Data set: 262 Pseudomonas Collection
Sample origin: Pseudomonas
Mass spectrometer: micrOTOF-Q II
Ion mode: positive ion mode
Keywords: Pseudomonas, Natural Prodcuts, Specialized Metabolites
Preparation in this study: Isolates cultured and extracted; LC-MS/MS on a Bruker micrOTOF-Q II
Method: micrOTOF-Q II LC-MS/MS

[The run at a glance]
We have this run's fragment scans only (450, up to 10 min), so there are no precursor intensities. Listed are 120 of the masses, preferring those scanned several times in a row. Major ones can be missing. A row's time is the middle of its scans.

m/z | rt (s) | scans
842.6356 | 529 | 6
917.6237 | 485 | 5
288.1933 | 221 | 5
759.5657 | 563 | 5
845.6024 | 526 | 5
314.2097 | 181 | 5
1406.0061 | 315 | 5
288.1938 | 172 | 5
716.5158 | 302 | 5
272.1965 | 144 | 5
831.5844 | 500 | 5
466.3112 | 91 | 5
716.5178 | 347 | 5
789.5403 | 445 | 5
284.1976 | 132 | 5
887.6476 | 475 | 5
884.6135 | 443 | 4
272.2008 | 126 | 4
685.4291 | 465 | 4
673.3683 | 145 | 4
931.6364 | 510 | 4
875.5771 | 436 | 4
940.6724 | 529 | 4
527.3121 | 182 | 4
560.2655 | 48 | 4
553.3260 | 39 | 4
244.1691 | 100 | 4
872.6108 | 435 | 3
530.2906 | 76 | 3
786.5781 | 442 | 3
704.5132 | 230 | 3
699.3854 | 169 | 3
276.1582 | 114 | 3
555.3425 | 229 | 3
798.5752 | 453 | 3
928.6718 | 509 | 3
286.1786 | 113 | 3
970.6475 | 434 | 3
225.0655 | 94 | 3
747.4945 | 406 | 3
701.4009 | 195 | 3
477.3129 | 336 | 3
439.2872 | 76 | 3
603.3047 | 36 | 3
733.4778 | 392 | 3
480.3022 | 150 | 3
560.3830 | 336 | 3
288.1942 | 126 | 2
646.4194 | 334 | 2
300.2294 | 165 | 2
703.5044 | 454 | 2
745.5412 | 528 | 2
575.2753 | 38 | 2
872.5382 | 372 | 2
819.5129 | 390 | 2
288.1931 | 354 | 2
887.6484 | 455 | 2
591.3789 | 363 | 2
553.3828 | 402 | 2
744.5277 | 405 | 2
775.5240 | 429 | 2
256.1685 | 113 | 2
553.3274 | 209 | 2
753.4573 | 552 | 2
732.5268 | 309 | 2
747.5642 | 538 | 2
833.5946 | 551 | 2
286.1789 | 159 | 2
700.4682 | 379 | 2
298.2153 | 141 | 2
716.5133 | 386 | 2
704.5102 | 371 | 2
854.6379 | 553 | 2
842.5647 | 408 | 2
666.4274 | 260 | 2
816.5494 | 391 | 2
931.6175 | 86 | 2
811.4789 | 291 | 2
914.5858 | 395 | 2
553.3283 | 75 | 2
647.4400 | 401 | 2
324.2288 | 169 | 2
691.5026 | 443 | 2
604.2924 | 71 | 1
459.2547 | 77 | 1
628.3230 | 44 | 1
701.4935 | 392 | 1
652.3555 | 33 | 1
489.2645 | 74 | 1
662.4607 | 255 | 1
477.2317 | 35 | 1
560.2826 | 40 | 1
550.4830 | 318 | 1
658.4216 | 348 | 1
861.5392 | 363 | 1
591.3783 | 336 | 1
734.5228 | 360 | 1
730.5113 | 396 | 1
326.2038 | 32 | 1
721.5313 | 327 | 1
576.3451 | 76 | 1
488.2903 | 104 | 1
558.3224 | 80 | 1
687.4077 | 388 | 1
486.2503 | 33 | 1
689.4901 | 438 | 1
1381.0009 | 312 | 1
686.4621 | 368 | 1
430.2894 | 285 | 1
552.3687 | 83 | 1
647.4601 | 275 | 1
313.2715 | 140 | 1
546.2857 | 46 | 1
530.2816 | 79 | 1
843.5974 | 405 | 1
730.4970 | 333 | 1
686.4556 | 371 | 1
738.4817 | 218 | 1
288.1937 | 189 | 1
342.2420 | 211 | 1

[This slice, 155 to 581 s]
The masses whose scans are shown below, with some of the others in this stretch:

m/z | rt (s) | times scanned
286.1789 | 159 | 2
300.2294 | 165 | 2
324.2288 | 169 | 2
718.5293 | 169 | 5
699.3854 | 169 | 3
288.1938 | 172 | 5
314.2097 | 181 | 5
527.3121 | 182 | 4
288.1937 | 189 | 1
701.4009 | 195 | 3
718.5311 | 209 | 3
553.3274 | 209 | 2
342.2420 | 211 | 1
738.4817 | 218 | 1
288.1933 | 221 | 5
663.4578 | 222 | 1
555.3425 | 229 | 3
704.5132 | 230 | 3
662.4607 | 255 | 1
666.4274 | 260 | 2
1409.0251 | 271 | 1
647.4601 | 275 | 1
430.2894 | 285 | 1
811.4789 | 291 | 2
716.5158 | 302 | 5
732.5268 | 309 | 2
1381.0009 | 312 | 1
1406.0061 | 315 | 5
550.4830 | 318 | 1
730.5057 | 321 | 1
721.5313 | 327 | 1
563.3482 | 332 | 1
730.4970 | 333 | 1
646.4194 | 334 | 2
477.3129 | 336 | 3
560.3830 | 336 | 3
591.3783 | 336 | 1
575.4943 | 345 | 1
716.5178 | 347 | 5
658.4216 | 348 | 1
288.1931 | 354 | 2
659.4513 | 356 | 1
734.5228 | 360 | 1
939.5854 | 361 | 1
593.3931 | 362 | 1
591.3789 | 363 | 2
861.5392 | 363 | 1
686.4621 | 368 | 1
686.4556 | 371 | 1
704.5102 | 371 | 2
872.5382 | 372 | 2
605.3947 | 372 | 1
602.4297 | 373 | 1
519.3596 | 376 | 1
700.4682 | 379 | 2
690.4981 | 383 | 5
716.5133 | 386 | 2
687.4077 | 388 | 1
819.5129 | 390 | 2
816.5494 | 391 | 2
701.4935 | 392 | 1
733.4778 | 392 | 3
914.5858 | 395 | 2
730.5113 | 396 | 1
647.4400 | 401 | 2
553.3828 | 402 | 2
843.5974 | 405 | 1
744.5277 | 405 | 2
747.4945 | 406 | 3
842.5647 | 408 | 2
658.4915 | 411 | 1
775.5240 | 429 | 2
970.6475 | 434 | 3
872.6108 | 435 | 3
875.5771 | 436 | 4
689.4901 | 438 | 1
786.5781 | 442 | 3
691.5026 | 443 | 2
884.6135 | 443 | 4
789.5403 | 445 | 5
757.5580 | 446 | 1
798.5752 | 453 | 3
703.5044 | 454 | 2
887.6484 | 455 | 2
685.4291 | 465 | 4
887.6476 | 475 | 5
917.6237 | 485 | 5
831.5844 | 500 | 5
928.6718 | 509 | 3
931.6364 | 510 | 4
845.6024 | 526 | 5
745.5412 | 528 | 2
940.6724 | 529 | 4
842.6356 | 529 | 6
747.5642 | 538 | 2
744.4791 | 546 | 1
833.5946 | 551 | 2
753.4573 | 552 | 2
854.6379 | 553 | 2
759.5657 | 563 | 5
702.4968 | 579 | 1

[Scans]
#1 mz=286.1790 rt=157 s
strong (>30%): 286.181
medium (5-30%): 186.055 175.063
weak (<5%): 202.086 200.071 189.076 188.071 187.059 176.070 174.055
Ion C18H24NO2+, likely [M+H]+ of C18H23NO2; structure open. Likely class: Quinolines and derivatives.
Candidates for C18H23NO2 [M+H]+, with the chance of each: 1-hydroxy-2-(non-1-en-1-yl)quinolin-4-one, CCCCCCCC=Cc1cc(=O)c2ccccc2n1O, p=0.31; CCCCCCCC=Cc1[nH]c2ccccc2c(=O)c1O (in silico), p=0.12; other, p=0.57
Peaks: m/z 174.055 C10H8NO2+; m/z 176.070 C10H10NO2+; m/z 186.055 C11H8NO2+; m/z 188.071 C11H10NO2+ (loss of C7H14); m/z 200.071 C12H10NO2+ (loss of C6H14); m/z 202.086 C12H12NO2+ (loss of C6H12); m/z 286.181 C18H24NO2+ precursor

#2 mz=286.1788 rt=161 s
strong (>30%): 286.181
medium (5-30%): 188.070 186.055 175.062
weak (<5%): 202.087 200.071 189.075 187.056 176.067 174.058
Likely calcium adduct ion: CaC15H29NNa+.

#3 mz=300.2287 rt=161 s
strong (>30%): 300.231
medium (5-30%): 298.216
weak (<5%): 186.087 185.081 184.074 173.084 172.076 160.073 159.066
Ion C20H30NO+, likely [M+H]+ of C20H29NO; structure open.

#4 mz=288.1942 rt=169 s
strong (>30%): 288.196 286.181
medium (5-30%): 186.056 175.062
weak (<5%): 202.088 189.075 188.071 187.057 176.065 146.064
Ion formula probably C18H26NO2+.

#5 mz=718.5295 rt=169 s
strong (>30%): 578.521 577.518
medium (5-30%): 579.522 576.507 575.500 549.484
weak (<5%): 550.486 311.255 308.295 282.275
The ion is C39H77NO8P+. Likely class: Glycerophospholipids.
Peaks: m/z 576.507 C33H71NO4P+; m/z 577.518 C37H69O4+

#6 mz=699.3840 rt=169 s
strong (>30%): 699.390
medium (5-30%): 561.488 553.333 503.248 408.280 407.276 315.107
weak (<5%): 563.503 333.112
Ion C34H60NaO13+, likely [M+Na]+ of C34H60O13; structure open. A better scan would help confirm this.
Peaks: m/z 553.333 C28H50NaO9+; m/z 699.390 C34H60NaO13+ precursor

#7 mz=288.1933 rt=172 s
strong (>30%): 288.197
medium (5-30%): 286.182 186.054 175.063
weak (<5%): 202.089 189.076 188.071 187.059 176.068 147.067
Ion formula probably C18H26NO2+.

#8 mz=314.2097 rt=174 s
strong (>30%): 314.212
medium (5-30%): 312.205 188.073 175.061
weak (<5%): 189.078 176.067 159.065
Ion C20H28NO2+, likely [M+H]+ of C20H27NO2; structure open. Likely class: Quinolines and derivatives.
Candidates for C20H27NO2 [M+H]+, with the chance of each: 1-hydroxy-2-[(Z)-undec-4-enyl]quinolin-4-one, CCCCCCC=CCCCc1cc(=O)c2ccccc2n1O, p=0.43; other, p=0.57
Peaks: m/z 188.073 C11H10NO2+; m/z 314.212 C20H28NO2+ precursor

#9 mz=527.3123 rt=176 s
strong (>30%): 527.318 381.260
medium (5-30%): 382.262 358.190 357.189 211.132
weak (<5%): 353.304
[M+Na]+ of C26H48O9; probably Rha-C10-C10, CCCCCCCC(CC(=O)O)OC(=O)CC(CCCCCCC)OC1OC(C)C(O)C(O)C1O or a near isomer. Likely class: Fatty Acyls. A better scan would help confirm this.
Peaks: m/z 381.260 C20H38NaO5+; m/z 527.318 C26H48NaO9+ precursor

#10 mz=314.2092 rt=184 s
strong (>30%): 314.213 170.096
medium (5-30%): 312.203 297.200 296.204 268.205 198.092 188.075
Ion C20H28NO2+, likely [M+H]+ of C20H27NO2; structure open.
Peaks: m/z 170.096 C12H12N+; m/z 198.092 C13H12NO+; m/z 268.205 C19H26N+ (loss of CH2O2); m/z 296.204 C20H26NO+ (loss of H2O); m/z 314.213 C20H28NO2+ precursor

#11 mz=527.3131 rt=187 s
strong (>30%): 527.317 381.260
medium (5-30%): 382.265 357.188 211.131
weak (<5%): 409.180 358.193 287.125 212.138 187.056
[M+Na]+ of C26H48O9: Rha-C10-C10, CCCCCCCC(CC(=O)O)OC(=O)CC(CCCCCCC)OC1OC(C)C(O)C(O)C1O, or an isomer much like it. Likely class: Fatty Acyls.
Candidates for C26H48O9 [M+Na]+, with the chance of each: Rha-C10-C10, CCCCCCCC(CC(=O)O)OC(=O)CC(CCCCCCC)OC1OC(C)C(O)C(O)C1O, p=0.40; other, p=0.60
Peaks: m/z 381.260 C20H38NaO5+; m/z 527.317 C26H48NaO9+ precursor

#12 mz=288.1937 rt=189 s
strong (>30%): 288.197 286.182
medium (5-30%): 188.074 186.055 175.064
Ion formula probably C18H26NO2+.

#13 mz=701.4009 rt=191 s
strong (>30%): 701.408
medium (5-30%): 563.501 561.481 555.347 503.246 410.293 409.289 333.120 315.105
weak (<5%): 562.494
Tentatively CCCCCCCCCC(CC(=O)O)OC(=O)CC(CCCCCCC)OC1OC(C)C(O)C(O)C1OC1OC(C)C(O)C(O)C1O or a related isomer (C34H62O13, [M+Na]+). Likely class: Fatty Acyls.
Candidates for C34H62O13 [M+Na]+, with the chance of each: CCCCCCCCCC(CC(=O)O)OC(=O)CC(CCCCCCC)OC1OC(C)C(O)C(O)C1OC1OC(C)C(O)C(O)C1O, p=0.38; other, p=0.62
Peaks: m/z 333.120 C14H21O9+; m/z 409.289 C22H42NaO5+; m/z 555.347 C28H52NaO9+; m/z 701.408 C34H62NaO13+ precursor

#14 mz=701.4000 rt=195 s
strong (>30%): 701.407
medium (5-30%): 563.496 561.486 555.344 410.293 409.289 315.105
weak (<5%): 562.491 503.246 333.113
Tentatively CCCCCCCCCC(CC(=O)O)OC(=O)CC(CCCCCCC)OC1OC(C)C(O)C(O)C1OC1OC(C)C(O)C(O)C1O or a related isomer (C34H62O13, [M+Na]+). Likely class: Fatty Acyls. A better scan would help confirm this.
Candidates for C34H62O13 [M+Na]+, with the chance of each: CCCCCCCCCC(CC(=O)O)OC(=O)CC(CCCCCCC)OC1OC(C)C(O)C(O)C1OC1OC(C)C(O)C(O)C1O, p=0.34; other, p=0.66
Peaks: m/z 409.289 C22H42NaO5+; m/z 555.344 C28H52NaO9+; m/z 701.407 C34H62NaO13+ precursor

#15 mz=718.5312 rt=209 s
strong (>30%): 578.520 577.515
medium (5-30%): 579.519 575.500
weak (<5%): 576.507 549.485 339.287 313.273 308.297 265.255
The ion is C39H77NO8P+. Likely class: Glycerophospholipids.
Peaks: m/z 577.515 C37H69O4+

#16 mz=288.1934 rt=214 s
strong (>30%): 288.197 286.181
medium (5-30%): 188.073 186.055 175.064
Ion formula probably C18H26NO2+.

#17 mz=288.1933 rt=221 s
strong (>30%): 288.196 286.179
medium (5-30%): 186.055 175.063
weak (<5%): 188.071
Ion formula probably C18H26NO2+.

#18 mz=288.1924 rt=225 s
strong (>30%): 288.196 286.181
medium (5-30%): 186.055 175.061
Ion formula probably C18H26NO2+.

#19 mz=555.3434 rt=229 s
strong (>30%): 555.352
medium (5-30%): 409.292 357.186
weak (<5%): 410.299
Tentatively CCCCCCCCCC(CC(=O)O)OC(=O)CC(CCCCCCC)OC1OC(C)C(O)C(O)C1O or a related isomer (C28H52O9, [M+Na]+). Likely class: Fatty Acyls. A better scan would help confirm this.
Candidates for C28H52O9 [M+Na]+, with the chance of each: CCCCCCCCCC(CC(=O)O)OC(=O)CC(CCCCCCC)OC1OC(C)C(O)C(O)C1O, p=0.32; CCCCCCCCCC(CC(=O)OC(CCCCCCC)CC(=O)O)OC1OC(C)C(O)C(O)C1O, p=0.12; other, p=0.56
Peaks: m/z 357.186 C16H30NaO7+; m/z 409.292 C22H42NaO5+; m/z 555.352 C28H52NaO9+ precursor

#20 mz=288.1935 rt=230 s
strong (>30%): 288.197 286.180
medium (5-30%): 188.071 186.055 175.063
Ion formula probably C18H26NO2+.

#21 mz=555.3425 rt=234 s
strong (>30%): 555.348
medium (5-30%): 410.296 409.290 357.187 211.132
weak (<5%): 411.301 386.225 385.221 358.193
Tentatively CCCCCCCCCC(CC(=O)O)OC(=O)CC(CCCCCCC)OC1OC(C)C(O)C(O)C1O or a related isomer (C28H52O9, [M+Na]+). Likely class: Fatty Acyls.
Candidates for C28H52O9 [M+Na]+, with the chance of each: CCCCCCCCCC(CC(=O)O)OC(=O)CC(CCCCCCC)OC1OC(C)C(O)C(O)C1O, p=0.40; CCCCCCCCCC(CC(=O)OC(CCCCCCC)CC(=O)O)OC1OC(C)C(O)C(O)C1O, p=0.15; other, p=0.45
Peaks: m/z 409.290 C22H42NaO5+; m/z 555.348 C28H52NaO9+ precursor

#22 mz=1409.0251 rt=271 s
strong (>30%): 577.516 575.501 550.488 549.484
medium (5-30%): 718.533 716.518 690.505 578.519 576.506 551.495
Ion formula probably C76H148NO17P2+. Much of the strong signal is not assigned to this ion.

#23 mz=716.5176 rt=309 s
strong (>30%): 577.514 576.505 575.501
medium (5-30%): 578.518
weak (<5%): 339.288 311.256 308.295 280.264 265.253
The ion is C39H75NO8P+. Likely class: Glycerophospholipids.
Peaks: m/z 575.501 C37H67O4+

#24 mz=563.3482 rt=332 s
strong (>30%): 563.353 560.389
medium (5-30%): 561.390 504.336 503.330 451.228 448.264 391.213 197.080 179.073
Ion C30H52NaO8+, likely [M+Na]+ of C30H52O8; structure open.

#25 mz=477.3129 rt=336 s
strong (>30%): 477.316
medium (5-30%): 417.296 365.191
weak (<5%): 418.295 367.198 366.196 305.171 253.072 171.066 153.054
Ion formula probably C26H46NaO6+.
Peaks: m/z 153.054 C8H9O3+; m/z 171.066 C8H11O4+; m/z 305.171 C16H26NaO4+; m/z 365.191 C18H30NaO6+; m/z 417.296 C24H42NaO4+ (loss of C2H4O2); m/z 477.316 C26H46NaO6+ precursor

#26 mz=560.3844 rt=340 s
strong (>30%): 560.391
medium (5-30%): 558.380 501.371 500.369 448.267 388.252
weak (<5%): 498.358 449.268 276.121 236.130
Ion C31H55NNaO6+, likely [M+Na]+ of C31H55NO6; structure open.
Peaks: m/z 236.130 C13H18NO3+; m/z 448.267 C23H39NNaO6+; m/z 500.369 C29H51NNaO4+ (loss of C2H4O2); m/z 560.391 C31H55NNaO6+ precursor

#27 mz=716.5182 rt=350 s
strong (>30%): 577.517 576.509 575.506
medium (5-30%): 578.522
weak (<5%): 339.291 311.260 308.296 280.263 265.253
Ion C39H75NO8P+, likely [M+H]+ of C39H74NO8P; structure open. Likely class: Glycerophospholipids.
Peaks: m/z 280.263 C18H34NO+; m/z 575.506 C37H67O4+; m/z 576.509 C33H71NO4P+

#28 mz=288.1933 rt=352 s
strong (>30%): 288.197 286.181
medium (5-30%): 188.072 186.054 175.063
Ion formula probably C18H26NO2+.

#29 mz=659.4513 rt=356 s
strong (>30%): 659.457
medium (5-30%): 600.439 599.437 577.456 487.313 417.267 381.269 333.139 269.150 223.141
Ion C36H64N2NaO7+, likely [M+Na]+ of C36H64N2O7; structure open. Likely class: Carboxylic acids and derivatives.
Peaks: m/z 223.141 C10H20N2NaO2+; m/z 381.269 C19H38N2NaO4+; m/z 417.267 C25H37O5+; m/z 487.313 C26H44N2NaO5+; m/z 599.437 C34H60N2NaO5+ (loss of C2H4O2); m/z 659.457 C36H64N2NaO7+ precursor

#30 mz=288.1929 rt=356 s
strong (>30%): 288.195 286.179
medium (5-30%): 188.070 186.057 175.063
Ion formula probably C18H26NO2+.

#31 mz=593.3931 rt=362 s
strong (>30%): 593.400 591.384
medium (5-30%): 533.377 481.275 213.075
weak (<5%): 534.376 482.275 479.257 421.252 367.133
The ion is C32H58NaO8+.

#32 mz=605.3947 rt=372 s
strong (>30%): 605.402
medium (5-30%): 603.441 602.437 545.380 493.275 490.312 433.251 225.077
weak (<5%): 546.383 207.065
Ion formula probably C33H58NaO8+.

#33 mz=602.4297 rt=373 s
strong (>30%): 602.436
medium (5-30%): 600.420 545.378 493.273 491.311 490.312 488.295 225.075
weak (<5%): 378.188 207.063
Ion formula probably C34H61NNaO6+.
Peaks: m/z 378.188 C18H29NNaO6+; m/z 488.295 C26H43NNaO6+; m/z 490.312 C26H45NNaO6+; m/z 545.378 C31H54NaO6+ (loss of C3H7N); m/z 602.436 C34H61NNaO6+ precursor

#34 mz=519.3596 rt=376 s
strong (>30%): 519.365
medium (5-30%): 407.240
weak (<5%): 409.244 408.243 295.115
Ion C29H52NaO6+, likely [M+Na]+ of C29H52O6; structure open.
Peaks: m/z 295.115 C13H20NaO6+; m/z 407.240 C21H36NaO6+; m/z 519.365 C29H52NaO6+ precursor

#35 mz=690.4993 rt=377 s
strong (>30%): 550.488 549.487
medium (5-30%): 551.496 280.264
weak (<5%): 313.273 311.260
The ion is C37H73NO8P+. Likely class: Glycerophospholipids.
Peaks: m/z 280.264 C18H34NO+; m/z 549.487 C35H65O4+

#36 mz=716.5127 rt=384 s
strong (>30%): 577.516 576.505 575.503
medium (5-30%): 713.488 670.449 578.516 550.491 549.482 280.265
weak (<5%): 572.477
The ion is C39H75NO8P+. Likely class: Glycerophospholipids.
Peaks: m/z 280.265 C18H34NO+; m/z 550.491 C31H69NO4P+; m/z 572.477 C33H67NO4P+; m/z 575.503 C37H67O4+; m/z 578.516 C36H68NO4+

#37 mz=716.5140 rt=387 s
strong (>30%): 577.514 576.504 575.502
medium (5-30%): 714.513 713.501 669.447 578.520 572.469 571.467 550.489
Ion formula probably C39H75NO8P+. Likely class: Glycerophospholipids. A better scan would help confirm this.
Peaks: m/z 572.469 C36H62NO4+; m/z 575.502 C37H67O4+

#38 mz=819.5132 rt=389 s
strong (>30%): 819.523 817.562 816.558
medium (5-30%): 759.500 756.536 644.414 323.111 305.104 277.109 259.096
Ion C44H76NaO12+, likely [M+Na]+ of C44H76O12; structure open.
Peaks: m/z 277.109 C15H17O5+; m/z 305.104 C16H17O6+; m/z 759.500 C42H72NaO10+ (loss of C2H4O2); m/z 819.523 C44H76NaO12+ precursor

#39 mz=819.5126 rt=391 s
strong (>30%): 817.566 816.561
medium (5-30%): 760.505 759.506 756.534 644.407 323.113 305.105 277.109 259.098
Ion formula probably C44H76NaO12+. A better scan would help confirm this.

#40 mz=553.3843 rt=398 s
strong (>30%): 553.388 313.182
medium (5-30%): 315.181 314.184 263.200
Ion C30H58NaO5S+, likely [M+Na]+ of C30H58O5S; structure open.
Candidates for C30H58O5S [M+Na]+, with the chance of each: Didodecyl 3,3'-sulphinylbispropionate, CCCCCCCCCCCCOC(=O)CC[S+]([O-])CCC(=O)OCCCCCCCCCCCC, p=0.37; other, p=0.63

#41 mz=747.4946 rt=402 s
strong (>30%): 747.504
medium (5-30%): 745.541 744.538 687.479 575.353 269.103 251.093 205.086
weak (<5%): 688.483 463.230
Ion formula probably C41H72NaO10+.
Peaks: m/z 205.086 C12H13O3+; m/z 251.093 C13H15O5+; m/z 463.230 C23H36NaO8+; m/z 575.353 C31H52NaO8+; m/z 687.479 C39H68NaO8+ (loss of C2H4O2); m/z 747.504 C41H72NaO10+ precursor

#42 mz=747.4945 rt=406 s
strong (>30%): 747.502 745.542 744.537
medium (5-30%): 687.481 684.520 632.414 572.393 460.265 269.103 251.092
Ion formula probably C41H72NaO10+. Much of the strong signal is not assigned to this ion.

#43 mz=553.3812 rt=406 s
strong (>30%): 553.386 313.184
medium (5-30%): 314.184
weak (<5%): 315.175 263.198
Ion C30H58NaO5S+, likely [M+Na]+ of C30H58O5S; structure open.
Candidates for C30H58O5S [M+Na]+, with the chance of each: Didodecyl 3,3'-sulphinylbispropionate, CCCCCCCCCCCCOC(=O)CC[S+]([O-])CCC(=O)OCCCCCCCCCCCC, p=0.37; other, p=0.63

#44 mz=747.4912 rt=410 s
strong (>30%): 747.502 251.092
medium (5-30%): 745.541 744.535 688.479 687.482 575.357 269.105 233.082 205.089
Ion formula probably C41H72NaO10+.
Peaks: m/z 233.082 C13H13O4+; m/z 251.092 C13H15O5+; m/z 269.105 C13H17O6+; m/z 575.357 C31H52NaO8+; m/z 747.502 C41H72NaO10+ precursor

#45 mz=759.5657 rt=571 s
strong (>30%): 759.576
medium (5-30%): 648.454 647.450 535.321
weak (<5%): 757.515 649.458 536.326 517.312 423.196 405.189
Tentatively the lipid PE 34:1 (C39H76NO8P, [M+CH3CN+H]+). This ion alone may not settle the call.

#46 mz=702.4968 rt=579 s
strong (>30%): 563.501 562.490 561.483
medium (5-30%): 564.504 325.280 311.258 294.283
Ion C38H73NO8P+, likely [M+H]+ of C38H72NO8P; structure open. Likely class: Glycerophospholipids.
Peaks: m/z 294.283 C19H36NO+; m/z 311.258 C19H35O3+; m/z 562.490 C32H69NO4P+

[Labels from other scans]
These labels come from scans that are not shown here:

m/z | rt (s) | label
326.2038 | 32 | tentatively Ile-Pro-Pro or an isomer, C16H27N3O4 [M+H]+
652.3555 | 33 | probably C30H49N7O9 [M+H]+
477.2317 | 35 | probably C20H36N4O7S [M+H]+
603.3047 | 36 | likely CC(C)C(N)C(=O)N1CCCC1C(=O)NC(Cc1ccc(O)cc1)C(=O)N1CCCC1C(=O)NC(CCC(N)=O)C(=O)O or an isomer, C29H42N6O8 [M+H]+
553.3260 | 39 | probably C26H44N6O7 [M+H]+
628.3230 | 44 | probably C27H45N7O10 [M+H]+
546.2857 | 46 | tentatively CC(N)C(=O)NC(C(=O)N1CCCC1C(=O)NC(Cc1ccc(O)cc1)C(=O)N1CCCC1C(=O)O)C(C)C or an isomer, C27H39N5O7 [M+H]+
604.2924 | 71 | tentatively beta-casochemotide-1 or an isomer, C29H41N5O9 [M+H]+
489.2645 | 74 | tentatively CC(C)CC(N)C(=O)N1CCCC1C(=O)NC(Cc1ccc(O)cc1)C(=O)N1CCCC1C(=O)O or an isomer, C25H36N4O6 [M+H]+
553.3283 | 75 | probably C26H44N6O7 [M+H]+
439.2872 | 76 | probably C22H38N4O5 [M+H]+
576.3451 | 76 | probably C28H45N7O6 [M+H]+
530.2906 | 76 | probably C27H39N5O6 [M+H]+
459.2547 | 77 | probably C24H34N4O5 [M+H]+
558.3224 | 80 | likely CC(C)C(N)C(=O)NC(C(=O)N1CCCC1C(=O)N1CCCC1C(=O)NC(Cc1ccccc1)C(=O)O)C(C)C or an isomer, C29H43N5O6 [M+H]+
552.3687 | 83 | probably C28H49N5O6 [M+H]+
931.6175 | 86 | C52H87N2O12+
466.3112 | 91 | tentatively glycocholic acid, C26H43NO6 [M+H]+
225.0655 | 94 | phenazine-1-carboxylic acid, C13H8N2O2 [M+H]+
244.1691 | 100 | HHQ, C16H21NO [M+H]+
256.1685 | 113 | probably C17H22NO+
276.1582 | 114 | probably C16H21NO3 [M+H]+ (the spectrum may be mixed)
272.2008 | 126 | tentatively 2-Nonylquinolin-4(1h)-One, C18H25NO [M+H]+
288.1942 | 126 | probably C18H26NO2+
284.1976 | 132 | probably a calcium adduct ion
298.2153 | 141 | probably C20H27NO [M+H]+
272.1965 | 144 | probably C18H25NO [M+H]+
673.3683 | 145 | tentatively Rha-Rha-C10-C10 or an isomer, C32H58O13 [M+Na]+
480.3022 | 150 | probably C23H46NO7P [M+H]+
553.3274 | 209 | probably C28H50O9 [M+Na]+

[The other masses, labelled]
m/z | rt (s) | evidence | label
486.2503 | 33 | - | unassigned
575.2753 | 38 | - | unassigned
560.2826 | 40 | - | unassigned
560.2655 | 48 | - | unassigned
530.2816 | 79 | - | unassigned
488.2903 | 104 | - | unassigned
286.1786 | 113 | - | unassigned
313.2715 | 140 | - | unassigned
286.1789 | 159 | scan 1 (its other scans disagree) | probably C18H23NO2 [M+H]+
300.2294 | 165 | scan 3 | probably C20H29NO [M+H]+
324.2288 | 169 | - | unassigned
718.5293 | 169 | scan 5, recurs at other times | C39H77NO8P+ (perhaps background, or a peak's tail)
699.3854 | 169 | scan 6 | probably C34H60O13 [M+Na]+
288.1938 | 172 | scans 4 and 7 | tentatively C18H26NO2+
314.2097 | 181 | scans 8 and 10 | probably C20H27NO2 [M+H]+
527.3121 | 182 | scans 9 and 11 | likely Rha-C10-C10 or an isomer, C26H48O9 [M+Na]+
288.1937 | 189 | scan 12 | tentatively C18H26NO2+
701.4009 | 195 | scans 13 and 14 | tentatively CCCCCCCCCC(CC(=O)O)OC(=O)CC(CCCCCCC)OC1OC(C)C(O)C(O)C1OC1OC(C)C(O)C(O)C1O or an isomer, C34H62O13 [M+Na]+
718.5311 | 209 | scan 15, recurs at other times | C39H77NO8P+ (perhaps background, or a peak's tail)
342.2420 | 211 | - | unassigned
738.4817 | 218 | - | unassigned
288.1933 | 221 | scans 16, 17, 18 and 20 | tentatively C18H26NO2+
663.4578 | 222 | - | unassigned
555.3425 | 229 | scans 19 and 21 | tentatively CCCCCCCCCC(CC(=O)O)OC(=O)CC(CCCCCCC)OC1OC(C)C(O)C(O)C1O or an isomer, C28H52O9 [M+Na]+
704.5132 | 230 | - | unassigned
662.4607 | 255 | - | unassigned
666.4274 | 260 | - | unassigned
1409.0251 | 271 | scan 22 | tentatively C76H148NO17P2+ (the spectrum may be mixed)
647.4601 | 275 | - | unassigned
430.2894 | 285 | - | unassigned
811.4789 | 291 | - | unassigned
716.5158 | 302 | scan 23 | C39H75NO8P+
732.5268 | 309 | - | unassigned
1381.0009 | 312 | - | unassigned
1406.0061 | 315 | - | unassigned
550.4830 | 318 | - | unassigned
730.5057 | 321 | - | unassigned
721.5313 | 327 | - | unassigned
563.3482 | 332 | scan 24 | probably C30H52O8 [M+Na]+
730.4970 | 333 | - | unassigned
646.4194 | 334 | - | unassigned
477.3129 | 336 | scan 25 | tentatively C26H46NaO6+
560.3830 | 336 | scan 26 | probably C31H55NO6 [M+Na]+
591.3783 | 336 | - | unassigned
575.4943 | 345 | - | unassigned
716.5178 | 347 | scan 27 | probably C39H74NO8P [M+H]+
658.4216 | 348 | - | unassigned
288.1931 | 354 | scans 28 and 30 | tentatively C18H26NO2+
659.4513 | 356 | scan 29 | probably C36H64N2O7 [M+Na]+
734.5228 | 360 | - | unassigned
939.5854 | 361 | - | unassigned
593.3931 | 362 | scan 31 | probably C32H58NaO8+
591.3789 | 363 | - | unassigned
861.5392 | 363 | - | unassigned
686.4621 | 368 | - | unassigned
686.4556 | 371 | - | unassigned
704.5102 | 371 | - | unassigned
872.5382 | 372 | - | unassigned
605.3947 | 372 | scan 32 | tentatively C33H58NaO8+
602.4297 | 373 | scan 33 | tentatively C34H61NNaO6+
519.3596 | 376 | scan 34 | probably C29H52O6 [M+Na]+
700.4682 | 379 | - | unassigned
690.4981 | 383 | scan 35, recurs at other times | C37H73NO8P+ (perhaps background, or a peak's tail)
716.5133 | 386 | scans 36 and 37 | C39H75NO8P+
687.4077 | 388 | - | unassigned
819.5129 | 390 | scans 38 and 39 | probably C44H76O12 [M+Na]+
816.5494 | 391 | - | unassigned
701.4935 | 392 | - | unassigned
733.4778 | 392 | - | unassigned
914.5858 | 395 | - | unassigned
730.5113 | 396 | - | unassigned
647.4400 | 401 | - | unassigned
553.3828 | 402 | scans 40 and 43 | probably C30H58O5S [M+Na]+
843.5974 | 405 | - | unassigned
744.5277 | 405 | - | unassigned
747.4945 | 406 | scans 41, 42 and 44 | tentatively C41H72NaO10+
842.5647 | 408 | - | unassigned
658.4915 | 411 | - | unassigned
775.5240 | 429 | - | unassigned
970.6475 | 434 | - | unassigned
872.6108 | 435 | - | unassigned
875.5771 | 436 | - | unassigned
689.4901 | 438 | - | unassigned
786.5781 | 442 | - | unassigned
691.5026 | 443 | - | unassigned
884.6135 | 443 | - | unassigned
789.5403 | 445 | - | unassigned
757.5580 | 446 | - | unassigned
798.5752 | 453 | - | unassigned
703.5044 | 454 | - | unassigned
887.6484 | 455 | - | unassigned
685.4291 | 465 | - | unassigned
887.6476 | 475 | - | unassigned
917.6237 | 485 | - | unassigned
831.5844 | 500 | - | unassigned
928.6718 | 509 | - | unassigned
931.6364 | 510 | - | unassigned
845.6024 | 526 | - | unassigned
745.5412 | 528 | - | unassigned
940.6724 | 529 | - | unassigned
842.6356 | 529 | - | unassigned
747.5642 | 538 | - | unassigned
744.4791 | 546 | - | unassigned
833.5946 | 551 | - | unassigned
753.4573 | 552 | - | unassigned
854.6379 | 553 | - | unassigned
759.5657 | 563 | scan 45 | tentatively PE 34:1, C39H76NO8P [M+CH3CN+H]+
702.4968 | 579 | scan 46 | probably C38H72NO8P [M+H]+